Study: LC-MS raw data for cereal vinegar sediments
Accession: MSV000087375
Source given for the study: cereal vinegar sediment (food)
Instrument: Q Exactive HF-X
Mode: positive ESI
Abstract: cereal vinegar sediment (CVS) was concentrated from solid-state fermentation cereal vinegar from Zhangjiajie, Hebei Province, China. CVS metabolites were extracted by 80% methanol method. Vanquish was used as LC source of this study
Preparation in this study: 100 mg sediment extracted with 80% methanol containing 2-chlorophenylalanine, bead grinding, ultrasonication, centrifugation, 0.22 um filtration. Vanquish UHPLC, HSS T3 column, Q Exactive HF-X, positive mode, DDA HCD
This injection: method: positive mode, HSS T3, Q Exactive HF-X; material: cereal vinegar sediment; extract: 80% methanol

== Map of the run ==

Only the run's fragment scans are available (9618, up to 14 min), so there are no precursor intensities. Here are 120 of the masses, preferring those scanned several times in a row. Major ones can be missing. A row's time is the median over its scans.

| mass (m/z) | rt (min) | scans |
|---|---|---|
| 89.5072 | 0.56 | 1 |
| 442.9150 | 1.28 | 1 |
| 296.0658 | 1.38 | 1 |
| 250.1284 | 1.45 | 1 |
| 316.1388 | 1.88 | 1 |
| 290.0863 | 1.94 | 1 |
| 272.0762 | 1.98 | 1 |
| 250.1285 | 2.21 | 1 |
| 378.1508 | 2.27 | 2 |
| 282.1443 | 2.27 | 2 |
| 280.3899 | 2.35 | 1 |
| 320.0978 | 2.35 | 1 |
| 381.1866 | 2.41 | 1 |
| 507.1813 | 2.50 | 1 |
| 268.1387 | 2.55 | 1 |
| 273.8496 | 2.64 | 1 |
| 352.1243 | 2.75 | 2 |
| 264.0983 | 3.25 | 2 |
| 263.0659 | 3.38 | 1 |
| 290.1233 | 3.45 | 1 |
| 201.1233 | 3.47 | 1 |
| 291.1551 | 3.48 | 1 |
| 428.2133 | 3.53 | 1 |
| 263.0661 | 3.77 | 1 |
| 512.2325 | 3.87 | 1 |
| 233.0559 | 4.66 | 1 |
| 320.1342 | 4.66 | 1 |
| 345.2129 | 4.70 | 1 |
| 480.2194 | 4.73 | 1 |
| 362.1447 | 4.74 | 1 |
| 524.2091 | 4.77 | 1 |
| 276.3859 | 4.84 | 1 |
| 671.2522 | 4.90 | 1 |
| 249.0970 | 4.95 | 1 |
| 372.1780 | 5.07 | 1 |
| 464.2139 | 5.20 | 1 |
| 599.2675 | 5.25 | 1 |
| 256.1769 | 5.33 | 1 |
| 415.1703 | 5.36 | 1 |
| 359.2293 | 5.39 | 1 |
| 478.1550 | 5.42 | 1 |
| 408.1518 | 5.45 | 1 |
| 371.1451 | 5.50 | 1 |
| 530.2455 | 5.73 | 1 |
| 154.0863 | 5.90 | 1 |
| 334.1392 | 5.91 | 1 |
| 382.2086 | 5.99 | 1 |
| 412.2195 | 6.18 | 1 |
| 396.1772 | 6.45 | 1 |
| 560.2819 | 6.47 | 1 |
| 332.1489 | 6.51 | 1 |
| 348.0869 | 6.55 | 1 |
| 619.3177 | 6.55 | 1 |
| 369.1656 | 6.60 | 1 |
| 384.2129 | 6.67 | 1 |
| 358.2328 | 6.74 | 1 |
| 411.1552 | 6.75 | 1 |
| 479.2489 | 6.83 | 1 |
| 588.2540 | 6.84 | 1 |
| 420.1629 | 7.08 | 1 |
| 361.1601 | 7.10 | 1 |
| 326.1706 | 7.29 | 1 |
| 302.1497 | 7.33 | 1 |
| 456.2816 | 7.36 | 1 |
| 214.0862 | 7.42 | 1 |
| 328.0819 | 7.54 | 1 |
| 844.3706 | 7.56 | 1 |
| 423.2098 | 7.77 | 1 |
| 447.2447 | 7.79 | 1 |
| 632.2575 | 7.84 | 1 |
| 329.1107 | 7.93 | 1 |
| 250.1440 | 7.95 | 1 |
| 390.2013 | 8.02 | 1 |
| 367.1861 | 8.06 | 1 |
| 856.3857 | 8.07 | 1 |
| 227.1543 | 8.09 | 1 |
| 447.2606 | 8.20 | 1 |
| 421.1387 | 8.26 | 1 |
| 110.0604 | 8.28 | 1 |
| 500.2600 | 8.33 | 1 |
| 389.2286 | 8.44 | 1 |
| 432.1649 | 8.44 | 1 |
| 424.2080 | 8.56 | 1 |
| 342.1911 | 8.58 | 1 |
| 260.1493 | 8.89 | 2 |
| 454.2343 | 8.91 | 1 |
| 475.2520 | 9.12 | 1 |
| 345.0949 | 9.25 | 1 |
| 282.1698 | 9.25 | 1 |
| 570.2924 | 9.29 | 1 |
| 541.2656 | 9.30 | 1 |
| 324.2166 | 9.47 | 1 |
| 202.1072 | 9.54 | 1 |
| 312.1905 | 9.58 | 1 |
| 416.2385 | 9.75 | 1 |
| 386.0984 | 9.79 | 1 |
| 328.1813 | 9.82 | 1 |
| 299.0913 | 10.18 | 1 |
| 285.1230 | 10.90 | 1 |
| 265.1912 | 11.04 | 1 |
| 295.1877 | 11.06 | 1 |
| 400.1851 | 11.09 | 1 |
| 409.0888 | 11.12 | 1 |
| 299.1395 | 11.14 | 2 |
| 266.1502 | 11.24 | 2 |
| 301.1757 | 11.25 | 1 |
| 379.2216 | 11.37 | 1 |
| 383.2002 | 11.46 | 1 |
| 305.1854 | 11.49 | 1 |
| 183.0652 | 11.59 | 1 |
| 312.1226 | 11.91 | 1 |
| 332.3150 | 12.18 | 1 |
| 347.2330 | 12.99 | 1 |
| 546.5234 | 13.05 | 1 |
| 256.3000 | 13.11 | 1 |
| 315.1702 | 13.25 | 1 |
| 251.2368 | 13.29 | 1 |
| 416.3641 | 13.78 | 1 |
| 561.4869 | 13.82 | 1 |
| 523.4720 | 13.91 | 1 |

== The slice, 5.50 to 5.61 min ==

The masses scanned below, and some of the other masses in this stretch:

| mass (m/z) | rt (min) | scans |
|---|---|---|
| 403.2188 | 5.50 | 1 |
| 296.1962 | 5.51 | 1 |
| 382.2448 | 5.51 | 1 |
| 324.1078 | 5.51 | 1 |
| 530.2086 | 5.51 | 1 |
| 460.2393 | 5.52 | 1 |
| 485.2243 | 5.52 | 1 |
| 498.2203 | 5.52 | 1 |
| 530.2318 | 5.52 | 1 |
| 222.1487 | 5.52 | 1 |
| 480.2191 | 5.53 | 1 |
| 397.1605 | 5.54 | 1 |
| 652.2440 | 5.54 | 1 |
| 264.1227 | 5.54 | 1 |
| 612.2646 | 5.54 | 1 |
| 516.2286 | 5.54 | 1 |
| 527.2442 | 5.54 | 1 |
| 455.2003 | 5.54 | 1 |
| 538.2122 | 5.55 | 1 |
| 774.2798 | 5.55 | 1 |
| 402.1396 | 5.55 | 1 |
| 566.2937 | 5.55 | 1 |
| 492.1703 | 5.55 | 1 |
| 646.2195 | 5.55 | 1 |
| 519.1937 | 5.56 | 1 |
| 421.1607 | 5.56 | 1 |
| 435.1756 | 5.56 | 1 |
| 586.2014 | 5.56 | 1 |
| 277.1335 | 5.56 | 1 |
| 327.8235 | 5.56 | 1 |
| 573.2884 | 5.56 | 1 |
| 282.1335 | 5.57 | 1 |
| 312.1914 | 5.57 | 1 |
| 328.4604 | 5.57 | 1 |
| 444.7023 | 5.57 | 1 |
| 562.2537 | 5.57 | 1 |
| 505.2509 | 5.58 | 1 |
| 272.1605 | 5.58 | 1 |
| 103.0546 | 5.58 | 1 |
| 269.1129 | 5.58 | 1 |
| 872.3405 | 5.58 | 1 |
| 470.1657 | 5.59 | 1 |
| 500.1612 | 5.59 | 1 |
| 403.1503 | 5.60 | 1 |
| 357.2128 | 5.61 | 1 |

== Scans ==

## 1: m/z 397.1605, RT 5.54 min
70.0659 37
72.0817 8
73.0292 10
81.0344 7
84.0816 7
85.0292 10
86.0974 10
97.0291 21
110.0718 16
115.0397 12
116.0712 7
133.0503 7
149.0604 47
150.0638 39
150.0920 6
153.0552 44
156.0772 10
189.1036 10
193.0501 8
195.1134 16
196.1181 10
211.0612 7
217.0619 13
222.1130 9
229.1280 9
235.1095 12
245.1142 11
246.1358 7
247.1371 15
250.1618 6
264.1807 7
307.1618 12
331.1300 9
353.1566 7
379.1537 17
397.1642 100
Precursor loses C6H10O5 to 235.1095. Low-mass fragments fit 156.0772 C6H10N3O2+, 153.0552 C8H9O3+, 150.0920 C9H12NO+, 133.0503 C5H9O4+, 116.0712 C5H10NO2+, 115.0397 C5H7O3+, 110.0718 C5H8N3+, 97.0291 C5H5O2+, 86.0974 C5H12N+, 85.0292 C4H5O2+, 84.0816 C5H10N+, 81.0344 C5H5O+, 73.0292 C3H5O2+, 72.0817 C4H10N+, 70.0659 C4H8N+. Possible markers: 110.0718 (histidine immonium), 86.0974 (leucine or isoleucine immonium), 70.0659 (proline immonium).

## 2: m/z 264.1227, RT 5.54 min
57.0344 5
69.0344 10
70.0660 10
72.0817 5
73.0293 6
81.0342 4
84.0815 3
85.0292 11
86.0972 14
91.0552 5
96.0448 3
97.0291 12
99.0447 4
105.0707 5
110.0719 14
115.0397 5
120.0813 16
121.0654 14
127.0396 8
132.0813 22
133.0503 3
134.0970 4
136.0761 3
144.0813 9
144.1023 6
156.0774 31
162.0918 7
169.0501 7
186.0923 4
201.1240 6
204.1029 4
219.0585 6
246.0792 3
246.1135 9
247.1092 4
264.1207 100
Precursor loses H2O to 246.1135, C2H4O2 to 204.1029, C5H8O4 to 132.0813. Low-mass fragments fit 156.0774 C6H10N3O2+, 144.1023 C7H14NO2+, 144.0813 C10H10N+, 136.0761 C8H10NO+, 134.0970 C9H12N+, 133.0503 C5H9O4+, 132.0813 C9H10N+, 127.0396 C6H7O3+, 121.0654 C8H9O+, 120.0813 C8H10N+, 115.0397 C5H7O3+, 110.0719 C5H8N3+, 105.0707 C8H9+, 99.0447 C5H7O2+, 97.0291 C5H5O2+, 96.0448 C5H6NO+, 91.0552 C7H7+, 86.0972 C5H12N+, 85.0292 C4H5O2+, 84.0815 C5H10N+, 81.0342 C5H5O+, 73.0293 C3H5O2+, 72.0817 C4H10N+, 70.0660 C4H8N+, 69.0344 C4H5O+. Possible markers: 120.0813 (phenylalanine immonium), 110.0719 (histidine immonium), 91.0552 (benzyl or tropylium).

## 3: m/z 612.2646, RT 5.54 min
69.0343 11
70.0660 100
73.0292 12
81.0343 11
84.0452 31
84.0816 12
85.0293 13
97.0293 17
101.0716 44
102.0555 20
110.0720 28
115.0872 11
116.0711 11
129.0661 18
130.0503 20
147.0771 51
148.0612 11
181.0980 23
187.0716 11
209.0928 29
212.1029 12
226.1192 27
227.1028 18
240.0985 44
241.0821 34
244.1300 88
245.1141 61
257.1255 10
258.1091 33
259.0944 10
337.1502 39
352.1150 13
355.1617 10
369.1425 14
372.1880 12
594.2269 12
Tentative composition C25H38N7O11+.
Fragment ions: 372.1880: C14H30NO10+; 369.1425: C15H21N4O7+; 352.1150: C15H18N3O7+; 337.1502: C14H25O9+; 258.1091: C10H16N3O5+; 257.1255: C10H17N4O4+; 245.1141: C10H17N2O5+; 244.1300: C10H18N3O4+; 240.0985: C10H14N3O4+; 226.1192: C10H16N3O3+; 212.1029: C7H12N6O2+•; 209.0928: C10H13N2O3+; 187.0716: C7H11N2O4+; 181.0980: C9H13N2O2+; 148.0612: C5H10NO4+; 147.0771: C5H11N2O3+; 130.0503: C5H8NO3+; 129.0661: C5H9N2O2+; 116.0711: C5H10NO2+; 115.0872: C5H11N2O+; 110.0720: C5H8N3+; 102.0555: C4H8NO2+; 101.0716: C4H9N2O+; 97.0293: C5H5O2+; 85.0293: C4H5O2+; 84.0816: C5H10N+; 84.0452: C4H6NO+; 81.0343: C5H5O+; 73.0292: C3H5O2+; 70.0660: C4H8N+; 69.0343: C4H5O+

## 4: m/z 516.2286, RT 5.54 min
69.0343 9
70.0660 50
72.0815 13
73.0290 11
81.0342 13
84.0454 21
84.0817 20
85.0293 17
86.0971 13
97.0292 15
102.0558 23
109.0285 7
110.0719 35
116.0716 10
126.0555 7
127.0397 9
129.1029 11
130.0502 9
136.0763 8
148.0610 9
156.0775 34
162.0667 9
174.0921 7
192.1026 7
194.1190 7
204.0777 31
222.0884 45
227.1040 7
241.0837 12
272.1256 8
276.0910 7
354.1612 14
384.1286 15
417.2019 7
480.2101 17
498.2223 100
Tentative composition C21H34N5O10+. The call may need more than this one scan.
Fragment ions: 498.2223: C21H32N5O9+ (loss of H2O); 480.2101: C21H30N5O8+ (loss of 2 H2O); 384.1286: C15H20N4O8+•; 272.1256: C11H18N3O5+; 241.0837: C10H13N2O5+; 227.1040: C10H15N2O4+; 222.0884: C10H12N3O3+; 204.0777: C10H10N3O2+; 194.1190: C11H16NO2+; 192.1026: C11H14NO2+; 174.0921: C11H12NO+; 162.0667: C8H8N3O+; 156.0775: C6H10N3O2+; 148.0610: C5H10NO4+; 136.0763: C8H10NO+; 130.0502: C5H8NO3+; 129.1029: C6H13N2O+; 127.0397: C6H7O3+; 126.0555: C6H8NO2+; 116.0716: C5H10NO2+; 110.0719: C5H8N3+; 109.0285: C6H5O2+; 102.0558: C4H8NO2+; 97.0292: C5H5O2+; 86.0971: C5H12N+; 85.0293: C4H5O2+; 84.0817: C5H10N+; 84.0454: C4H6NO+; 81.0342: C5H5O+; 73.0290: C3H5O2+; 72.0815: C4H10N+; 70.0660: C4H8N+; 69.0343: C4H5O+

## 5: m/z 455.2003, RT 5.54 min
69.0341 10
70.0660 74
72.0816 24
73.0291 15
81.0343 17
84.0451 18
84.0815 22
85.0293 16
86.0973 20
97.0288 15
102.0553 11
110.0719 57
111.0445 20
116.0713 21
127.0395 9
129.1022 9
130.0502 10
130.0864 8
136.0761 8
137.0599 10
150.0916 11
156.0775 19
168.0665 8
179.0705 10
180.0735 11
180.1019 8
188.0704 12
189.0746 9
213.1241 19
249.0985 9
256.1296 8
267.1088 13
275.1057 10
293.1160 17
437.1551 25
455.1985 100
Low-mass fragments fit 168.0665 C8H10NO3+, 156.0775 C6H10N3O2+, 136.0761 C8H10NO+, 130.0502 C5H8NO3+, 127.0395 C6H7O3+, 116.0713 C5H10NO2+, 111.0445 C6H7O2+, 110.0719 C5H8N3+, 102.0553 C4H8NO2+, 97.0288 C5H5O2+, 86.0973 C5H12N+, 85.0293 C4H5O2+, 84.0815 C5H10N+, 84.0451 C4H6NO+, 81.0343 C5H5O+, 73.0291 C3H5O2+, 72.0816 C4H10N+, 70.0660 C4H8N+, 69.0341 C4H5O+. Possible markers: 110.0719 (histidine immonium), 86.0973 (leucine or isoleucine immonium), 84.0815 (lysine or pipecolate immonium).

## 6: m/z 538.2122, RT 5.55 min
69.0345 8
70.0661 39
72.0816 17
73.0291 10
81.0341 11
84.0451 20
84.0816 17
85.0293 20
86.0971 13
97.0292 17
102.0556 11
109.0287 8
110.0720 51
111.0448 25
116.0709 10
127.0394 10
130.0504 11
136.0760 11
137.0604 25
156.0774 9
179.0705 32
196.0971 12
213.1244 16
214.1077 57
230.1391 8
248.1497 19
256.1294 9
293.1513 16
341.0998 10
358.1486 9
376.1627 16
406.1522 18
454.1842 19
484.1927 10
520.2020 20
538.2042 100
Precursor loses C6H10O5 to 376.1627, C12H20O10 to 214.1077. Low-mass fragments fit 156.0774 C6H10N3O2+, 136.0760 C8H10NO+, 130.0504 C5H8NO3+, 127.0394 C6H7O3+, 116.0709 C5H10NO2+, 111.0448 C6H7O2+, 110.0720 C5H8N3+, 109.0287 C6H5O2+, 102.0556 C4H8NO2+, 97.0292 C5H5O2+, 86.0971 C5H12N+, 85.0293 C4H5O2+, 84.0816 C5H10N+, 84.0451 C4H6NO+, 81.0341 C5H5O+, 73.0291 C3H5O2+, 72.0816 C4H10N+. Possible markers: 136.0760 (tyrosine immonium), 110.0720 (histidine immonium), 86.0971 (leucine or isoleucine immonium).

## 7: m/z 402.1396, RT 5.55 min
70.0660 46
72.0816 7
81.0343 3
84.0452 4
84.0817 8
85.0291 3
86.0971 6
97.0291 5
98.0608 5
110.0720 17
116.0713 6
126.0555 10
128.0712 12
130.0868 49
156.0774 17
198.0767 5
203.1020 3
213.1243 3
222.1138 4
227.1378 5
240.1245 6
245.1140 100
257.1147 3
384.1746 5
Tentative composition C17H24NO10+. This ion alone may not settle the call.

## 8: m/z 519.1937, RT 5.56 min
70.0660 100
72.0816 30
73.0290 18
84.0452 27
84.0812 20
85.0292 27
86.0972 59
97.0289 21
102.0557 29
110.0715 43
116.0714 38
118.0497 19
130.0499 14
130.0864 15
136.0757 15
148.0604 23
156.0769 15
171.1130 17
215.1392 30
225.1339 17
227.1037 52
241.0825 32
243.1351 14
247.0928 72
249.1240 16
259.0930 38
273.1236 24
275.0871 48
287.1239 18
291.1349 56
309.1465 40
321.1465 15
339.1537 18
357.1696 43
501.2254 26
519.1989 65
Low-mass fragments fit 156.0769 C6H10N3O2+, 130.0499 C5H8NO3+, 116.0714 C5H10NO2+, 110.0715 C5H8N3+, 102.0557 C4H8NO2+, 97.0289 C5H5O2+, 86.0972 C5H12N+, 85.0292 C4H5O2+, 84.0812 C5H10N+, 84.0452 C4H6NO+, 73.0290 C3H5O2+, 72.0816 C4H10N+, 70.0660 C4H8N+. Possible markers: 110.0715 (histidine immonium), 86.0972 (leucine or isoleucine immonium), 84.0812 (lysine or pipecolate immonium). Formula candidates: C20H31N4O12+, score 0.27.

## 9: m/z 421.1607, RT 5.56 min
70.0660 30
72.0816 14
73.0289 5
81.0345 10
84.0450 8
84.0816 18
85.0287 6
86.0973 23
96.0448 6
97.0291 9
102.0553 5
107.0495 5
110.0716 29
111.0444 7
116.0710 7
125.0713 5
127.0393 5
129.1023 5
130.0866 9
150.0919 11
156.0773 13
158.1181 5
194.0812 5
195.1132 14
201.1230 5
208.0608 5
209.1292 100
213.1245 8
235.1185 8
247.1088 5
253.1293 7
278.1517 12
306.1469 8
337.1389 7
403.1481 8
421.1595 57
Low-mass fragments fit 158.1181 C8H16NO2+, 156.0773 C6H10N3O2+, 150.0919 C9H12NO+, 130.0866 C6H12NO2+, 127.0393 C6H7O3+, 125.0713 C6H9N2O+, 116.0710 C5H10NO2+, 111.0444 C6H7O2+, 110.0716 C5H8N3+, 107.0495 C7H7O+, 102.0553 C4H8NO2+, 97.0291 C5H5O2+, 96.0448 C5H6NO+, 86.0973 C5H12N+, 85.0287 C4H5O2+, 84.0816 C5H10N+, 84.0450 C4H6NO+, 81.0345 C5H5O+, 73.0289 C3H5O2+, 72.0816 C4H10N+, 70.0660 C4H8N+. Possible markers: 110.0716 (histidine immonium), 86.0973 (leucine or isoleucine immonium), 84.0816 (lysine or pipecolate immonium).

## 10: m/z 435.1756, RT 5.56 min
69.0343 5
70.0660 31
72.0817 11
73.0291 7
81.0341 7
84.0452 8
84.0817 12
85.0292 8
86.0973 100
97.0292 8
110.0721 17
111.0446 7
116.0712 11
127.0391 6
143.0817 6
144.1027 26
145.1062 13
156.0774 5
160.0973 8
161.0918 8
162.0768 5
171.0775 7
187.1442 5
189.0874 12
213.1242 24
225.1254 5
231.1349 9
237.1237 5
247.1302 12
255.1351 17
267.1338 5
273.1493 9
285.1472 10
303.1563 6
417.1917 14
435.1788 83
Low-mass fragments fit 171.0775 C7H11N2O3+, 160.0973 C7H14NO3+, 156.0774 C6H10N3O2+, 144.1027 C7H14NO2+, 143.0817 C6H11N2O2+, 116.0712 C5H10NO2+, 111.0446 C6H7O2+, 110.0721 C5H8N3+, 97.0292 C5H5O2+, 86.0973 C5H12N+, 85.0292 C4H5O2+, 84.0817 C5H10N+, 84.0452 C4H6NO+, 81.0341 C5H5O+, 73.0291 C3H5O2+, 72.0817 C4H10N+, 70.0660 C4H8N+, 69.0343 C4H5O+. Possible markers: 110.0721 (histidine immonium), 86.0973 (leucine or isoleucine immonium), 70.0660 (proline immonium).

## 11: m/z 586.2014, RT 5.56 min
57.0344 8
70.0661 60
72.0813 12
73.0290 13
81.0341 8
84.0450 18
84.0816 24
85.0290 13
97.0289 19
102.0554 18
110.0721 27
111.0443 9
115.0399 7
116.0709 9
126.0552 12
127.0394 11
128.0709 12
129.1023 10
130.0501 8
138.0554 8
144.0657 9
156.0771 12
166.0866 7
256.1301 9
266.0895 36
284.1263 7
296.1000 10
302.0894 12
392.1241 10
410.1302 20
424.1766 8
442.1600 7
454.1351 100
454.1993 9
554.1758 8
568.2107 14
Low-mass fragments fit 156.0771 C6H10N3O2+, 144.0657 C6H10NO3+, 138.0554 C7H8NO2+, 130.0501 C5H8NO3+, 128.0709 C6H10NO2+, 127.0394 C6H7O3+, 126.0552 C6H8NO2+, 116.0709 C5H10NO2+, 115.0399 C5H7O3+, 111.0443 C6H7O2+, 110.0721 C5H8N3+, 102.0554 C4H8NO2+, 97.0289 C5H5O2+, 85.0290 C4H5O2+, 84.0816 C5H10N+, 84.0450 C4H6NO+, 81.0341 C5H5O+, 73.0290 C3H5O2+, 72.0813 C4H10N+, 70.0661 C4H8N+, 57.0344 C3H5O+. Possible markers: 110.0721 (histidine immonium), 84.0816 (lysine or pipecolate immonium), 84.0450 (glutamate or glutamine fragment).

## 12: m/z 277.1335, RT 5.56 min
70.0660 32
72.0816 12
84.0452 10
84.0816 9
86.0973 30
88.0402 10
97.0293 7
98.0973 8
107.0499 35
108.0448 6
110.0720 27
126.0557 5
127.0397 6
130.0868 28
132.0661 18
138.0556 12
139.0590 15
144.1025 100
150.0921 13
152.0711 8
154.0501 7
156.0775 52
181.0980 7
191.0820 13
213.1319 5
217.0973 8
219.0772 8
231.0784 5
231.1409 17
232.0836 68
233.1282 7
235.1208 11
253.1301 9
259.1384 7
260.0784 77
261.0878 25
Low-mass fragments fit 156.0775 C6H10N3O2+, 150.0921 C9H12NO+, 144.1025 C7H14NO2+, 132.0661 C5H10NO3+, 130.0868 C6H12NO2+, 127.0397 C6H7O3+, 126.0557 C6H8NO2+, 110.0720 C5H8N3+, 108.0448 C6H6NO+, 107.0499 C7H7O+, 98.0973 C6H12N+, 97.0293 C5H5O2+, 88.0402 C3H6NO2+, 86.0973 C5H12N+, 84.0816 C5H10N+, 84.0452 C4H6NO+, 72.0816 C4H10N+, 70.0660 C4H8N+. Possible markers: 110.0720 (histidine immonium), 86.0973 (leucine or isoleucine immonium), 70.0660 (proline immonium).

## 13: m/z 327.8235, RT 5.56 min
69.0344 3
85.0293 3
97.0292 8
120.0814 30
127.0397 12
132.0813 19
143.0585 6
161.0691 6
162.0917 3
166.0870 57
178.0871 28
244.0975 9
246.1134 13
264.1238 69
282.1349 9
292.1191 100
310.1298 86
Low-mass fragments fit 127.0397 C6H7O3+, 120.0814 C8H10N+, 97.0292 C5H5O2+. Possible markers: 120.0814 (phenylalanine immonium).

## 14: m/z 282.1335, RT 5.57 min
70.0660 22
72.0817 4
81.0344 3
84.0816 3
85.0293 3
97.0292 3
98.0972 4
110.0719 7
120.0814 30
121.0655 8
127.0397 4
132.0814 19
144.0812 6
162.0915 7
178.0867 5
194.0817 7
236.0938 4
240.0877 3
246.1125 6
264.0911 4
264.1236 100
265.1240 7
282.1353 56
Composition C14H20NO5+; not identified further.
Fragment ions: 282.1353: C14H20NO5+ precursor; 264.1236: C14H18NO4+ (loss of H2O); 194.0817: C10H12NO3+ (loss of C4H8O2); 178.0867: C10H12NO2+ (loss of C4H8O3); 162.0915: C10H12NO+ (loss of C4H8O4); 144.0812: C10H10N+ (loss of C4H10O5); 132.0814: C9H10N+ (loss of C5H10O5); 121.0655: C8H9O+ (loss of C6H11NO4); 120.0814: C8H10N+ (loss of C6H10O5); 72.0817: C4H10N+; 70.0660: C4H8N+

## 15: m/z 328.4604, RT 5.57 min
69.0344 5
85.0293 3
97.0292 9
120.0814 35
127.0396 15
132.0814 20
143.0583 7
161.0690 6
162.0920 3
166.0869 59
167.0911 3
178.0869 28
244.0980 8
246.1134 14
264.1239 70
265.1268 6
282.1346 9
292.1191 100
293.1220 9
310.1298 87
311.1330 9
Low-mass fragments fit 127.0396 C6H7O3+, 120.0814 C8H10N+, 97.0292 C5H5O2+. Possible markers: 120.0814 (phenylalanine immonium).

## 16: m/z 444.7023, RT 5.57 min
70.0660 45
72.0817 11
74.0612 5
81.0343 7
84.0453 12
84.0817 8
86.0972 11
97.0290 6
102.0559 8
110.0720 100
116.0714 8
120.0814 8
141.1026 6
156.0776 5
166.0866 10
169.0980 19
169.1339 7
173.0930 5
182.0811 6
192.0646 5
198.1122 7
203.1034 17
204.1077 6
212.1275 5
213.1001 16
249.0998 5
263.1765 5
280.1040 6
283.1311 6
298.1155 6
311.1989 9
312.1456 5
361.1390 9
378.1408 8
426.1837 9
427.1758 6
Low-mass fragments fit 173.0930 C7H13N2O3+, 169.0980 C8H13N2O2+, 156.0776 C6H10N3O2+, 141.1026 C7H13N2O+, 120.0814 C8H10N+, 116.0714 C5H10NO2+, 110.0720 C5H8N3+, 102.0559 C4H8NO2+, 97.0290 C5H5O2+, 86.0972 C5H12N+, 84.0817 C5H10N+, 84.0453 C4H6NO+, 81.0343 C5H5O+, 72.0817 C4H10N+, 70.0660 C4H8N+. Possible markers: 110.0720 (histidine immonium), 70.0660 (proline immonium).

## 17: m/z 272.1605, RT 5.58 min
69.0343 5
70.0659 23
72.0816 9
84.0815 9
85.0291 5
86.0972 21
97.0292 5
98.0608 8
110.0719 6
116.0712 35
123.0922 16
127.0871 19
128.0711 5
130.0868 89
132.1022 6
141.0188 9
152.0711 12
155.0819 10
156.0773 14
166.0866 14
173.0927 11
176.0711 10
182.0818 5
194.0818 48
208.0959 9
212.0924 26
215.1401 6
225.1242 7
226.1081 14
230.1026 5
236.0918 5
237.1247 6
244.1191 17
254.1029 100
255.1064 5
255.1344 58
Tentative composition C12H22N3O4+.
Fragment ions: 255.1344: C12H19N2O4+ (loss of NH3); 237.1247: C12H17N2O3+ (loss of H2O + NH3); 226.1081: C11H16NO4+ (loss of CH6N2); 225.1242: C11H17N2O3+ (loss of CH5NO); 215.1401: C10H19N2O3+ (loss of C2H3NO); 212.0924: C10H14NO4+ (loss of C2H8N2); 194.0818: C10H12NO3+; 182.0818: C9H12NO3+ (loss of C3H10N2O); 176.0711: C10H10NO2+; 173.0927: C7H13N2O3+ (loss of C5H9NO); 166.0866: C9H12NO2+ (loss of C3H10N2O2); 156.0773: C6H10N3O2+ (loss of C6H12O2); 155.0819: C7H11N2O2+ (loss of C5H11NO2); 152.0711: C8H10NO2+ (loss of C4H12N2O2); 141.0188: C6H5O4+ (loss of C6H17N3); 132.1022: C6H14NO2+ (loss of C6H8N2O2); 130.0868: C6H12NO2+ (loss of C6H10N2O2); 128.0711: C6H10NO2+ (loss of C6H12N2O2); 127.0871: C6H11N2O+ (loss of C6H11NO3); 123.0922: C7H11N2+ (loss of C5H11NO4); 116.0712: C5H10NO2+ (loss of C7H12N2O2); 110.0719: C5H8N3+ (loss of C7H14O4); 98.0608: C5H8NO+ (loss of C7H14N2O3); 97.0292: C5H5O2+ (loss of C7H17N3O2); 86.0972: C5H12N+ (loss of C7H10N2O4); 85.0291: C4H5O2+ (loss of C8H17N3O2); 84.0815: C5H10N+ (loss of C7H12N2O4); 72.0816: C4H10N+; 70.0659: C4H8N+; 69.0343: C4H5O+

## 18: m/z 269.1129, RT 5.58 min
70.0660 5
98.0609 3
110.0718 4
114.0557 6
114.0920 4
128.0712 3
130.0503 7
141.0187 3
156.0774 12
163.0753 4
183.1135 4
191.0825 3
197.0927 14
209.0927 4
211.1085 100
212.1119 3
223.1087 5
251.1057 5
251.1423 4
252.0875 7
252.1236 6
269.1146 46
Composition C12H17N2O5+; not identified further.
Fragment ions: 269.1146: C12H17N2O5+ precursor; 252.0875: C12H14NO5+ (loss of NH3); 223.1087: C11H15N2O3+ (loss of CH2O2); 211.1085: C10H15N2O3+ (loss of C2H2O2); 209.0927: C10H13N2O3+ (loss of C2H4O2); 197.0927: C9H13N2O3+ (loss of C3H4O2); 163.0753: C10H11O2+ (loss of C2H6N2O3); 130.0503: C5H8NO3+ (loss of C7H9NO2); 114.0557: C5H8NO2+ (loss of C7H9NO3); 70.0660: C4H8N+ (loss of C8H9NO5)

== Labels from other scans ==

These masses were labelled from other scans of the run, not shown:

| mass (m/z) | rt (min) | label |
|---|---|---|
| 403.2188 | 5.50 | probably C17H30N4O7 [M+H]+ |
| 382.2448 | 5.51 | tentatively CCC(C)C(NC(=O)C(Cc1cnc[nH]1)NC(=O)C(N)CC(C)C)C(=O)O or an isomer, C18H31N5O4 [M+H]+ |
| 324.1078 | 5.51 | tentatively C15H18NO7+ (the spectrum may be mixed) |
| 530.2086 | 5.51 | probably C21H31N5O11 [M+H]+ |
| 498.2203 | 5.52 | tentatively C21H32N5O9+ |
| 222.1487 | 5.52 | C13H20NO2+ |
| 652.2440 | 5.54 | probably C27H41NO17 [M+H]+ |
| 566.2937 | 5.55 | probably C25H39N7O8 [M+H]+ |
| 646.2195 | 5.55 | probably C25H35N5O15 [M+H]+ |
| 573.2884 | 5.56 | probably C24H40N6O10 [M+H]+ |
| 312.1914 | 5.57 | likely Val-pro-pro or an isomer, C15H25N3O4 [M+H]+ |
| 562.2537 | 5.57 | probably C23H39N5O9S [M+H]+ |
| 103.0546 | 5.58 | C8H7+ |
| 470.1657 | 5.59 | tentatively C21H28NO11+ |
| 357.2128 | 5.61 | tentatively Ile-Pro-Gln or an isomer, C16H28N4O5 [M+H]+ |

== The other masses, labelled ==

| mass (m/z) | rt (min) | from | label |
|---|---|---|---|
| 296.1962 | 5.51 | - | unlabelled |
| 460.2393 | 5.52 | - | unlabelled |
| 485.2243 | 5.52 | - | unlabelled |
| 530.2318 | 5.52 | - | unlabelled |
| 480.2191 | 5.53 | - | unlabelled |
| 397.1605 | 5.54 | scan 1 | unlabelled |
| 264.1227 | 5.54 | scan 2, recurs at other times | unlabelled (perhaps background, or a peak's tail) |
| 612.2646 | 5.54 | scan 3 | tentatively C25H38N7O11+ |
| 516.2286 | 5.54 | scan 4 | tentatively C21H34N5O10+ |
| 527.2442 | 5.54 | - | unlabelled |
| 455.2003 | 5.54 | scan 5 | unlabelled |
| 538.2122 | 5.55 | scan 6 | unlabelled |
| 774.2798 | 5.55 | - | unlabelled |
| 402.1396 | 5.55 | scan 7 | tentatively C17H24NO10+ |
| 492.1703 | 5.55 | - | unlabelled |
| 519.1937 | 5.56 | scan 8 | unlabelled |
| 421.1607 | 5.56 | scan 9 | unlabelled |
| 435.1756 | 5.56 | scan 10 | unlabelled |
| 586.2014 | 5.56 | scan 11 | unlabelled |
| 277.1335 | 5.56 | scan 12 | unlabelled |
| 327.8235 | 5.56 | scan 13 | unlabelled |
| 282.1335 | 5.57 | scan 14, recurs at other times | C14H20NO5+ (perhaps background, or a peak's tail) |
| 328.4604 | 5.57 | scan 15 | unlabelled |
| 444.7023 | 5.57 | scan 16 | unlabelled |
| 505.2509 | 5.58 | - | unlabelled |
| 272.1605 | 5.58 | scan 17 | tentatively C12H22N3O4+ |
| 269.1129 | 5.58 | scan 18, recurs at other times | C12H17N2O5+ (perhaps background, or a peak's tail) |
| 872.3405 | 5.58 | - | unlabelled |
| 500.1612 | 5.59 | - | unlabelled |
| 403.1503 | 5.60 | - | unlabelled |